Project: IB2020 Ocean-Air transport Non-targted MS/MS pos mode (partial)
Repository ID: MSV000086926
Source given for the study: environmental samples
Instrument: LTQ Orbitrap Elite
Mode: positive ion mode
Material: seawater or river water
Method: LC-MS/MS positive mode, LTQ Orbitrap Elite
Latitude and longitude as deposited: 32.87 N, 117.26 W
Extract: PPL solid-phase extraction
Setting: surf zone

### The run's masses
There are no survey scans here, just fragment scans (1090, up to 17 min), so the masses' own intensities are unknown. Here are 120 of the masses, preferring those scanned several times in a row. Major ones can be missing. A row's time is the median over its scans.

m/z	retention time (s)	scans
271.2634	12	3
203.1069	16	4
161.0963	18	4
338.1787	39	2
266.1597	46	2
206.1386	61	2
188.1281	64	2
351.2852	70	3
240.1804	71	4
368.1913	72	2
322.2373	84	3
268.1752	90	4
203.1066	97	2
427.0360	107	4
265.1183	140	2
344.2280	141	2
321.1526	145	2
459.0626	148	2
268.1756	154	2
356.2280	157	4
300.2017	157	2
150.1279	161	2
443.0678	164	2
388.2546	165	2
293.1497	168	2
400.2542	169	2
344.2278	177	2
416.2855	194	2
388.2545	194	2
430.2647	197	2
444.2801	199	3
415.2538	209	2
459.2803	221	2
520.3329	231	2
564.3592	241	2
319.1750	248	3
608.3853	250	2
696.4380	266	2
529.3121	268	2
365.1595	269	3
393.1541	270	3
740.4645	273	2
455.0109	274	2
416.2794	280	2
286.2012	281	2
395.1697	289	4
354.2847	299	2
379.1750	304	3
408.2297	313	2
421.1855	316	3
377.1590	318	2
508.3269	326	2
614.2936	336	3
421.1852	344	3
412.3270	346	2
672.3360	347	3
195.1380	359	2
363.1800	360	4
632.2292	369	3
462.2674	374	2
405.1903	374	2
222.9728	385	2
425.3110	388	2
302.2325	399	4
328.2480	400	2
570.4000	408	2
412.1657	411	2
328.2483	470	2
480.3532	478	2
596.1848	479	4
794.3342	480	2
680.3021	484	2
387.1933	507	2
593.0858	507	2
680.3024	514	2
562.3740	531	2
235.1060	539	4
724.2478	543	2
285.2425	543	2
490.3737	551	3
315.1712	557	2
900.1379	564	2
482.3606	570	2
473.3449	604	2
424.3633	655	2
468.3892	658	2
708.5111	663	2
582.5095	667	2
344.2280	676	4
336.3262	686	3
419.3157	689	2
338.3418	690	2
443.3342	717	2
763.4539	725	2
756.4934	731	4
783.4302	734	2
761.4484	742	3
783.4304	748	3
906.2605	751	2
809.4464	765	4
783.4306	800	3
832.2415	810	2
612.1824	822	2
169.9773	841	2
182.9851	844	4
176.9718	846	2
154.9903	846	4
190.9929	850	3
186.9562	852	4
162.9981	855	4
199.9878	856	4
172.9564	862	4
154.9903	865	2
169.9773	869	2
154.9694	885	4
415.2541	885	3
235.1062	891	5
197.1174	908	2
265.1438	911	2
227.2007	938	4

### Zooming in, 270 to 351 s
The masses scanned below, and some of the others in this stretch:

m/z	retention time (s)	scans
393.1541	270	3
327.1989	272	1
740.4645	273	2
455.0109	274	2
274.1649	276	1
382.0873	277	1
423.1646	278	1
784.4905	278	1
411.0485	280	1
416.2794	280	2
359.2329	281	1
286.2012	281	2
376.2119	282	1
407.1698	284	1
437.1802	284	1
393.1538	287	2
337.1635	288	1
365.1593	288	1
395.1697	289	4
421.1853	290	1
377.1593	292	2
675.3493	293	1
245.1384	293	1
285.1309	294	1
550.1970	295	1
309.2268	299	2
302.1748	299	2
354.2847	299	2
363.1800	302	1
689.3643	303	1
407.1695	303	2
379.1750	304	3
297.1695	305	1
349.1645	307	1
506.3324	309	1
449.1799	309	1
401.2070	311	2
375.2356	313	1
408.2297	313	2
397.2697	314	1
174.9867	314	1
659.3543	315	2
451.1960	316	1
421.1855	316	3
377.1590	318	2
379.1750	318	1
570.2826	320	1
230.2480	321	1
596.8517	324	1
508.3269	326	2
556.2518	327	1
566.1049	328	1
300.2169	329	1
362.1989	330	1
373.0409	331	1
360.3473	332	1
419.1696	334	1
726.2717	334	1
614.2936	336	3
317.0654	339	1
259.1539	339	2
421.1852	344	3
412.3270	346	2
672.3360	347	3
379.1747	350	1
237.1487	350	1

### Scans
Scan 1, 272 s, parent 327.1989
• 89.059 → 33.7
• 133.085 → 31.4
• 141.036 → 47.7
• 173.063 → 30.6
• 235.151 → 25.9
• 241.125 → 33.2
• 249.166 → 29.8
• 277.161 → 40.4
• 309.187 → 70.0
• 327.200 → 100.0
Precursor loses H2O to 309.187. Small ions: 133.085 C6H13O3+, 89.059 C4H9O2+. No confident formula. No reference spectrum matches.

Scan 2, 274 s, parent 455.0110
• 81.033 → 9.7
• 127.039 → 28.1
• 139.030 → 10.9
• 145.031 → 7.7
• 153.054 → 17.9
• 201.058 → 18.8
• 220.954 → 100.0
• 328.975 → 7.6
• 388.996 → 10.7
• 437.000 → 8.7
Small ions: 153.054 C8H9O3+, 127.039 C6H7O3+, 81.033 C5H5O+. No confident formula. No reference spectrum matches.

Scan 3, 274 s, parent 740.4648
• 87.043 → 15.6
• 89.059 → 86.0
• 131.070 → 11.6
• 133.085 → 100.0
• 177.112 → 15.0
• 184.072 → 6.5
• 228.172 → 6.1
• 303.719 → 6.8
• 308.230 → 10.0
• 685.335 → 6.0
[M+NH4]+ of C32H66O17, probably HO-PEG16-OH, OCCOCCOCCOCCOCCOCCOCCOCCOCCOCCOCCOCCOCCOCCOCCOCCO.
Structure candidates for C32H66O17 [M+NH4]+, most likely first: 80% HO-PEG16-OH, OCCOCCOCCOCCOCCOCCOCCOCCOCCOCCOCCOCCOCCOCCOCCOCCO; 20% other

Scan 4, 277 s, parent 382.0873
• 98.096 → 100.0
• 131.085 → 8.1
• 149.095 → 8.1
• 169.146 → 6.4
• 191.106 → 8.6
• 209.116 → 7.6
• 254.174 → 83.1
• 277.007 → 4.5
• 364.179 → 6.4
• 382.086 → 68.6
Small ions: 149.095 C10H13O+, 131.085 C10H11+, 98.096 C6H12N+. No confident formula. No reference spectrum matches.

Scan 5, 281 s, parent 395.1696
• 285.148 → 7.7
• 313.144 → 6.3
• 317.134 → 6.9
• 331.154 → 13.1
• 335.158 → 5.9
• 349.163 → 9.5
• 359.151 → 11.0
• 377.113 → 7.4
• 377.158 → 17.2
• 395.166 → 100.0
Precursor loses H2O to 377.158, CH2O2 to 349.163. Ion formula probably C20H27O8+.

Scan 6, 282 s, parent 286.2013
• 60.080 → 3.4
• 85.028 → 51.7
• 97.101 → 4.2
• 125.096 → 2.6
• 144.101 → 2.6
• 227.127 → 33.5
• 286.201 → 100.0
Composition C15H28NO4+; not identified further.

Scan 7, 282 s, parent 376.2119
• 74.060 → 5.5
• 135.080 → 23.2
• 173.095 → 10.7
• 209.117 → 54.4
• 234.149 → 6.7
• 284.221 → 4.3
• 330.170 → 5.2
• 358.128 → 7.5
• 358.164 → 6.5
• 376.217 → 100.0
Small ions: 135.080 C9H11O+, 74.060 C3H8NO+. Tentative formulas, best first: C21H30NO5+, score 0.92. The first would be C21H29NO5 as [M+H]+. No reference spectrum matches.

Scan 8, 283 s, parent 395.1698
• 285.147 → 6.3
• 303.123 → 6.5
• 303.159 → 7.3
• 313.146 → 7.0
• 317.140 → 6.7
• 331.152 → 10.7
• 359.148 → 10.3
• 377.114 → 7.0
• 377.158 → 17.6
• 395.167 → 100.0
Precursor loses H2O to 377.158, 2 H2O to 359.148, CH2O2 + H2O to 331.152. Ion formula probably C20H27O8+.

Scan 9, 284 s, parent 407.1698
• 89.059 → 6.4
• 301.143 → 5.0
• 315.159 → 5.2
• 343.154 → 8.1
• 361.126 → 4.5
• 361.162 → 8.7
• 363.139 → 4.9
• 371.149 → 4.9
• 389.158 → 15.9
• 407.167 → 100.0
Precursor loses H2O to 389.158, CH2O2 to 361.162, C2H6O to 361.126. Ion C21H27O8+, likely [M+H]+ of C21H26O8; structure open.

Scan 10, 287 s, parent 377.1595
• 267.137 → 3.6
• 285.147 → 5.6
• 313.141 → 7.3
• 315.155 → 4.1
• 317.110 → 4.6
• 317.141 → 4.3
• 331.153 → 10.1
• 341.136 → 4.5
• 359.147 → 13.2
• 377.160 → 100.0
Precursor loses H2O to 359.147, 2 H2O to 341.136, CH2O2 to 331.153. Ion C20H25O7+, likely [M+H]+ of C20H24O7; structure open.

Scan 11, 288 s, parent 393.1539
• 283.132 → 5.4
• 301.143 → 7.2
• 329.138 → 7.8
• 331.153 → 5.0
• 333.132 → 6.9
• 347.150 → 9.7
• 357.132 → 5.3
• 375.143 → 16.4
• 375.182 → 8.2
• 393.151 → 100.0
Precursor loses 2 H2O to 357.132, C2H4O2 to 333.132. Ion C20H25O8+, likely [M+H]+ of C20H24O8; structure open.

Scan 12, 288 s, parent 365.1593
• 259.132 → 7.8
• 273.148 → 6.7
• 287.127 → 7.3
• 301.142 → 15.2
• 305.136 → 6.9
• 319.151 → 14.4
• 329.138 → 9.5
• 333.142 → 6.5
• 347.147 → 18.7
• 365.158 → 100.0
Ion C19H25O7+, likely [M+H]+ of C19H24O7; structure open.

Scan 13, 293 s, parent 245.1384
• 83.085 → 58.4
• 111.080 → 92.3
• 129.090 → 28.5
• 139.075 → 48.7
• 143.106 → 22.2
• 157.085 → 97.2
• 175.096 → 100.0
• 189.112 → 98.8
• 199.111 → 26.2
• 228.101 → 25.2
Precursor loses C6H10O5 to 83.085. Small ions: 157.085 C8H13O3+, 139.075 C8H11O2+, 129.090 C7H13O2+, 111.080 C7H11O+, 83.085 C6H11+. Tentative formulas, best first: C12H21O5+, score 0.72. The first would be C12H20O5 as [M+H]+. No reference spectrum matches.

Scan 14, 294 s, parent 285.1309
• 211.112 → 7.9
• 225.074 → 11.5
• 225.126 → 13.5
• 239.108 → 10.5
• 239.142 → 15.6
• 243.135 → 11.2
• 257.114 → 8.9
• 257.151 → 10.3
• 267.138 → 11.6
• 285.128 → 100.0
Reads as calcium adduct ion (CaC12H25N2OS+).

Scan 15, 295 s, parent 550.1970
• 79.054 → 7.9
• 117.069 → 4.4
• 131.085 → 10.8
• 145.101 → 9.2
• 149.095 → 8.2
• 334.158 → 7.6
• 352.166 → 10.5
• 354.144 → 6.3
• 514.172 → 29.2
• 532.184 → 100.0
C25H25FN9O5+ fits the precursor's mass; [M+H]+ of C25H24FN9O5. Structure not assigned.

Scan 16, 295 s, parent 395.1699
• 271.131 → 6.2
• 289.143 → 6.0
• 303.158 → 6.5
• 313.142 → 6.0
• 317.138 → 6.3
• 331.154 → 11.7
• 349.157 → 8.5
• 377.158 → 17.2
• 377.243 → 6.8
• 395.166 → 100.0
Precursor loses H2O to 377.158. Ion C20H27O8+, likely [M+H]+ of C20H26O8; structure open. A better scan would help confirm this.

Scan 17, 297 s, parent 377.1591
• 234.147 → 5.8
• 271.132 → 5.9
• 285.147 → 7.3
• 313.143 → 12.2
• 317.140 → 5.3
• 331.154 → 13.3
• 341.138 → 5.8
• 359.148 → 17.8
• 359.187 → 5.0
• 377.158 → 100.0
Elutes with scan 16, and the two masses fit one molecule, C20H26O8, as [M+H]+ there and [M+H-H2O]+ here. The ion is then C20H25O7+.

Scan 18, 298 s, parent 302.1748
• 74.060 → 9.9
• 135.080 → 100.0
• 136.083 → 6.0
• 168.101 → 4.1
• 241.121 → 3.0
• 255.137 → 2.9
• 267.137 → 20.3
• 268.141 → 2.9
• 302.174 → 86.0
Composition C18H24NO3+; not identified further.

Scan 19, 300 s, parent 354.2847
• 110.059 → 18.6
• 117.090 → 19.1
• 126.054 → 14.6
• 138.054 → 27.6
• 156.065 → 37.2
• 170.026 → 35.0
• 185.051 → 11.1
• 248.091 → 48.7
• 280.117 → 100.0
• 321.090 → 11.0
Composition C17H40NO6+; not identified further. A better scan would help confirm this. Much of the strong signal is not assigned to this ion.

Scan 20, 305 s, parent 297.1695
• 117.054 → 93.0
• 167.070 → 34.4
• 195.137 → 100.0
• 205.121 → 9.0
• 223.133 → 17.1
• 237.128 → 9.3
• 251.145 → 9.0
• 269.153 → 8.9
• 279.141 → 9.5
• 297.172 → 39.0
Ion formula probably C16H25O5+.

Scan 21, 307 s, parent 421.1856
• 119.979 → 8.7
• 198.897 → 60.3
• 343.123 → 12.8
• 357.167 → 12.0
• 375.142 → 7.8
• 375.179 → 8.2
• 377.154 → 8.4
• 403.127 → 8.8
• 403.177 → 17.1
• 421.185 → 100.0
Precursor loses CH2O2 to 375.179, C2H6O to 375.142, CH2O2 + H2O to 357.167. Ion C22H29O8+, likely [M+H]+ of C22H28O8; structure open.

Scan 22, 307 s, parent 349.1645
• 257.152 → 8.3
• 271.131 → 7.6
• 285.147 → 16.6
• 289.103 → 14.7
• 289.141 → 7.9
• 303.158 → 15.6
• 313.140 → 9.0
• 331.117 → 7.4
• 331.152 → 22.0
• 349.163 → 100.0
Ion C19H25O6+, likely [M+H]+ of C19H24O6; structure open.

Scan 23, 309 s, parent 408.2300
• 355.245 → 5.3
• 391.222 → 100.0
Ion formula probably C23H35ClNO3+. A better scan would help confirm this. Much of the strong signal is not assigned to this ion.

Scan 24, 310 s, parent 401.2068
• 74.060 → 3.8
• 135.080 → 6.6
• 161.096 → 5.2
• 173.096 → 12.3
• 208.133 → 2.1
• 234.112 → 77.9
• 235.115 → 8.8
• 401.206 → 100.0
Ion C22H29N2O5+, likely [M+H]+ of C22H28N2O5; structure open.
Structure candidates for C22H28N2O5 [M+H]+, most likely first: 20% CC(Cc1ccc(OCC2CNC(=O)O2)cc1)NCC(O)COc1ccccc1 (in silico); 80% other

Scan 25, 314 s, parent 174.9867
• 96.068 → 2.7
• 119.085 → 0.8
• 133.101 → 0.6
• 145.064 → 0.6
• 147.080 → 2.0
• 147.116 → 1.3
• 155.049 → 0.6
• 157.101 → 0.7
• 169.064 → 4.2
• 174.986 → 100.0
No confident formula. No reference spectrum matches.

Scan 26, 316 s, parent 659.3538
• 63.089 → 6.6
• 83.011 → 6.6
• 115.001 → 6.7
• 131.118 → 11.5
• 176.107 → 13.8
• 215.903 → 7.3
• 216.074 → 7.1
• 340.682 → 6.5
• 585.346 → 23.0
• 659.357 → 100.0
Small ions: 131.118 C6H15N2O+. No confident formula. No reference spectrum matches.

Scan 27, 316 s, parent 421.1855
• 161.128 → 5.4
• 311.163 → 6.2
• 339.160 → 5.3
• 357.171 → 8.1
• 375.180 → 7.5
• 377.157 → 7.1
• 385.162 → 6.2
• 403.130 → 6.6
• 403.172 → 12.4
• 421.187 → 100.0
Precursor loses H2O to 403.172. Small ions: 161.128 C7H17N2O2+. No confident formula. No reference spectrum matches.

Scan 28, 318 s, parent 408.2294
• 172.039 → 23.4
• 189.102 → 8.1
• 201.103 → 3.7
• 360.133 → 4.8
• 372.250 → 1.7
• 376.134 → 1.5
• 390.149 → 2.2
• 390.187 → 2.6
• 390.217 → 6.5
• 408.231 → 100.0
Precursor loses H2O to 390.217. Tentative formulas, best first: C24H30N3O3+, score 0.11. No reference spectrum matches.

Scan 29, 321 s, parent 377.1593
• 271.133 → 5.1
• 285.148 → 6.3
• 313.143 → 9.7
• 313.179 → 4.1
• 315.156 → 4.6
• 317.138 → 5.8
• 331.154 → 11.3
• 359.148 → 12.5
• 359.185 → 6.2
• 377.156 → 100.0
Precursor loses H2O to 359.148, C2H4O2 to 317.138, CH2O2 + H2O to 313.143. Ion C20H25O7+, likely [M+H]+ of C20H24O7; structure open.

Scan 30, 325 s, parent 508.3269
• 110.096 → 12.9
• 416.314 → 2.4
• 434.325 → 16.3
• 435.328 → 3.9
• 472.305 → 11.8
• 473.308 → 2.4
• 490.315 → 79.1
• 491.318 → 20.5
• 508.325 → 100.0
Composition C28H46NO7+; not identified further.

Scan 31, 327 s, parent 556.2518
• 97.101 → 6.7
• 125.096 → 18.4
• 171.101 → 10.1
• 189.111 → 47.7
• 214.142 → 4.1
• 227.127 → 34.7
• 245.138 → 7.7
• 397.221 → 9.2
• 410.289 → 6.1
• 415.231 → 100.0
Composition C23H43NO12P+; not identified further.

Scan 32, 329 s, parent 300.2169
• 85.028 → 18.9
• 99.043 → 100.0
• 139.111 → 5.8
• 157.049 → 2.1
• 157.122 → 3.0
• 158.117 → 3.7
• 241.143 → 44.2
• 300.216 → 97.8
Composition C16H30NO4+; not identified further.

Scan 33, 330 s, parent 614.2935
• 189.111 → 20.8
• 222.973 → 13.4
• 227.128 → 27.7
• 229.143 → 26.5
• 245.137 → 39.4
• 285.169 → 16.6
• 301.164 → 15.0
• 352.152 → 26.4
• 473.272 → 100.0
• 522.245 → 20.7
Precursor loses C2H8NO4P to 473.272. Ion C26H49NO13P+, likely [M+H]+ of C26H48NO13P; structure open.

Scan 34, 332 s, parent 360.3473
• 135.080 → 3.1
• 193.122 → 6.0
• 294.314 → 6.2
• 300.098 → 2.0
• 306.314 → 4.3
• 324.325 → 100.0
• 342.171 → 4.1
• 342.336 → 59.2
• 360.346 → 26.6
Ion C21H46NO3+, likely [M+H]+ of C21H45NO3; structure open.

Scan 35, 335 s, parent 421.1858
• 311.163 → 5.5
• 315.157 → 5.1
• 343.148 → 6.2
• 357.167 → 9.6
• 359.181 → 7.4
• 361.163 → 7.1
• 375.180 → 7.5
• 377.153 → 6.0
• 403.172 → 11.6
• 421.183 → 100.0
Precursor loses C2H4O2 to 361.163. Ion C22H29O8+, likely [M+H]+ of C22H28O8; structure open.

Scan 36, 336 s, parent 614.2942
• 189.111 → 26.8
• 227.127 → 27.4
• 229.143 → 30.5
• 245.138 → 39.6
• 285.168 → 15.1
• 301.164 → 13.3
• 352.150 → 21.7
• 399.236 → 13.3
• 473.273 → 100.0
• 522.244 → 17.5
Precursor loses C2H8NO4P to 473.273. Ion C26H49NO13P+, likely [M+H]+ of C26H48NO13P; structure open.

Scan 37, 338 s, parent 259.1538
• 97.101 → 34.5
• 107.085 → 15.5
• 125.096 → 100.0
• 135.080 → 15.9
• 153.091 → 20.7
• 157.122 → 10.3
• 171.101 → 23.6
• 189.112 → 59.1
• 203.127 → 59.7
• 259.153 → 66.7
Composition C13H23O5+; not identified further.

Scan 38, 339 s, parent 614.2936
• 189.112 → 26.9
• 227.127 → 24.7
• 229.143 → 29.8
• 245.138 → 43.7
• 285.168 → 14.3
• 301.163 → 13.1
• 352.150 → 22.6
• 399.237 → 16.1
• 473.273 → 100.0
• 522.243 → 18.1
Precursor loses C2H8NO4P to 473.273. Ion C26H49NO13P+, likely [M+H]+ of C26H48NO13P; structure open.

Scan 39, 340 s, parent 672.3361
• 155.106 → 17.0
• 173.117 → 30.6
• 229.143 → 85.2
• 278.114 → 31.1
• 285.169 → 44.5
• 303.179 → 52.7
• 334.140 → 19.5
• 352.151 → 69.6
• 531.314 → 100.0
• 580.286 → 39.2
Precursor loses C2H8NO4P to 531.314. Ion C29H55NO14P+, likely [M+H]+ of C29H54NO14P; structure open.

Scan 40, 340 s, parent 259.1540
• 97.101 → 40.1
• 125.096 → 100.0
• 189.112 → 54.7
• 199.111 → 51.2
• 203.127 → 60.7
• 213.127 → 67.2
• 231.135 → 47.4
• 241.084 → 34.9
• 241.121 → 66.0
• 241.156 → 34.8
Precursor loses C6H10O5 to 97.101. Composition C13H23O5+; not identified further. A better scan would help confirm this.

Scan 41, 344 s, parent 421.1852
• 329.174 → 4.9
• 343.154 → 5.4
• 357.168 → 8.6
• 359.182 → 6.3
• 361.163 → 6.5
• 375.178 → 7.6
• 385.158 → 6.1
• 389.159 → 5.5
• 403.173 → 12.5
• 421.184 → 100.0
Precursor loses H2O to 403.173, CH2O2 to 375.178, C2H4O2 to 361.163, CH2O2 + H2O to 357.168. Ion formula probably C22H29O8+.

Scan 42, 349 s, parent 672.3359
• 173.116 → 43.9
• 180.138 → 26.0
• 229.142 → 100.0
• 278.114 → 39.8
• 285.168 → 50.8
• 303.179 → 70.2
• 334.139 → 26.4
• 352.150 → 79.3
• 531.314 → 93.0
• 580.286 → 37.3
Precursor loses C2H8NO4P to 531.314. Ion C29H55NO14P+, likely [M+H]+ of C29H54NO14P; structure open.

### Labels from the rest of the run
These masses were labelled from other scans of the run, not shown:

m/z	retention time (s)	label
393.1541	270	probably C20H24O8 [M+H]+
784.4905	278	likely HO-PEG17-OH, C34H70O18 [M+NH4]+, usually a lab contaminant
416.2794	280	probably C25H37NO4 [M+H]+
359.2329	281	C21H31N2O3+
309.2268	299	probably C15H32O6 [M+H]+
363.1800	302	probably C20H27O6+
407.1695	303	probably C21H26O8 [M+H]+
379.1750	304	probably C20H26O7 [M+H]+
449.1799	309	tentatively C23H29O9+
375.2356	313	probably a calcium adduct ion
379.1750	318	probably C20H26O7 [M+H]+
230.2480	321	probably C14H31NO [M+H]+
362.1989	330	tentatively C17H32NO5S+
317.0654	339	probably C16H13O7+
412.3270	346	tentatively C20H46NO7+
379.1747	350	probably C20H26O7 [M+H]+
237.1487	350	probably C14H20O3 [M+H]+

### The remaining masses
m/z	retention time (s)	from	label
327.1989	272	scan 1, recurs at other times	not assigned (perhaps background, or a peak's tail)
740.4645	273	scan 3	likely HO-PEG16-OH, C32H66O17 [M+NH4]+, usually a lab contaminant
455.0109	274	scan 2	not assigned
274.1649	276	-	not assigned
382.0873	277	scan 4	not assigned
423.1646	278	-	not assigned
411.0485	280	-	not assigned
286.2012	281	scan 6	C15H28NO4+
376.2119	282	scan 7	not assigned
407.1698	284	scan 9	probably C21H26O8 [M+H]+
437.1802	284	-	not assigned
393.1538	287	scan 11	probably C20H24O8 [M+H]+
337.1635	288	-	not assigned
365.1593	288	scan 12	probably C19H24O7 [M+H]+
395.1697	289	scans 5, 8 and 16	probably C20H26O8 [M+H]+
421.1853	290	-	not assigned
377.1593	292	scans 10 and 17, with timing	probably [M+H-H2O]+ of the molecule that gives 395.1697 (C20H26O8)
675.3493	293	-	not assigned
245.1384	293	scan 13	not assigned
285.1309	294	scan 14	probably a calcium adduct ion
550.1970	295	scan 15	probably C25H24FN9O5 [M+H]+
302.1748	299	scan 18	C18H24NO3+
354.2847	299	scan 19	probably C17H40NO6+ (the spectrum may be mixed)
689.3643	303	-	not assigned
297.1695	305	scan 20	tentatively C16H25O5+
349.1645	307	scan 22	probably C19H24O6 [M+H]+
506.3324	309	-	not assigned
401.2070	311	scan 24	probably C22H28N2O5 [M+H]+
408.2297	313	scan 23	tentatively C23H35ClNO3+ (the spectrum may be mixed)
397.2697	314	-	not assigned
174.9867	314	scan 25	not assigned
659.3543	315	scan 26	not assigned
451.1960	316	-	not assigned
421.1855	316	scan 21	probably C22H28O8 [M+H]+
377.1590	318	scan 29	probably C20H24O7 [M+H]+
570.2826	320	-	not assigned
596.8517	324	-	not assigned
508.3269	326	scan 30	C28H46NO7+
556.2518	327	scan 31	C23H43NO12P+
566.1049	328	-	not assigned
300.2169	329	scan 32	C16H30NO4+
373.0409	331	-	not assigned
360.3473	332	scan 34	probably C21H45NO3 [M+H]+
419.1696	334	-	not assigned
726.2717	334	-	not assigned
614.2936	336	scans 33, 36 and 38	probably C26H48NO13P [M+H]+
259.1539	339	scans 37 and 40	C13H23O5+
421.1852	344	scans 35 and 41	probably C22H28O8 [M+H]+
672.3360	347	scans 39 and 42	probably C29H54NO14P [M+H]+

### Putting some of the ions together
- At 289 s, 2 masses probably come from one molecule, C20H26O8: 395.1697 [M+H]+ and 377.1593 [M+H-H2O]+.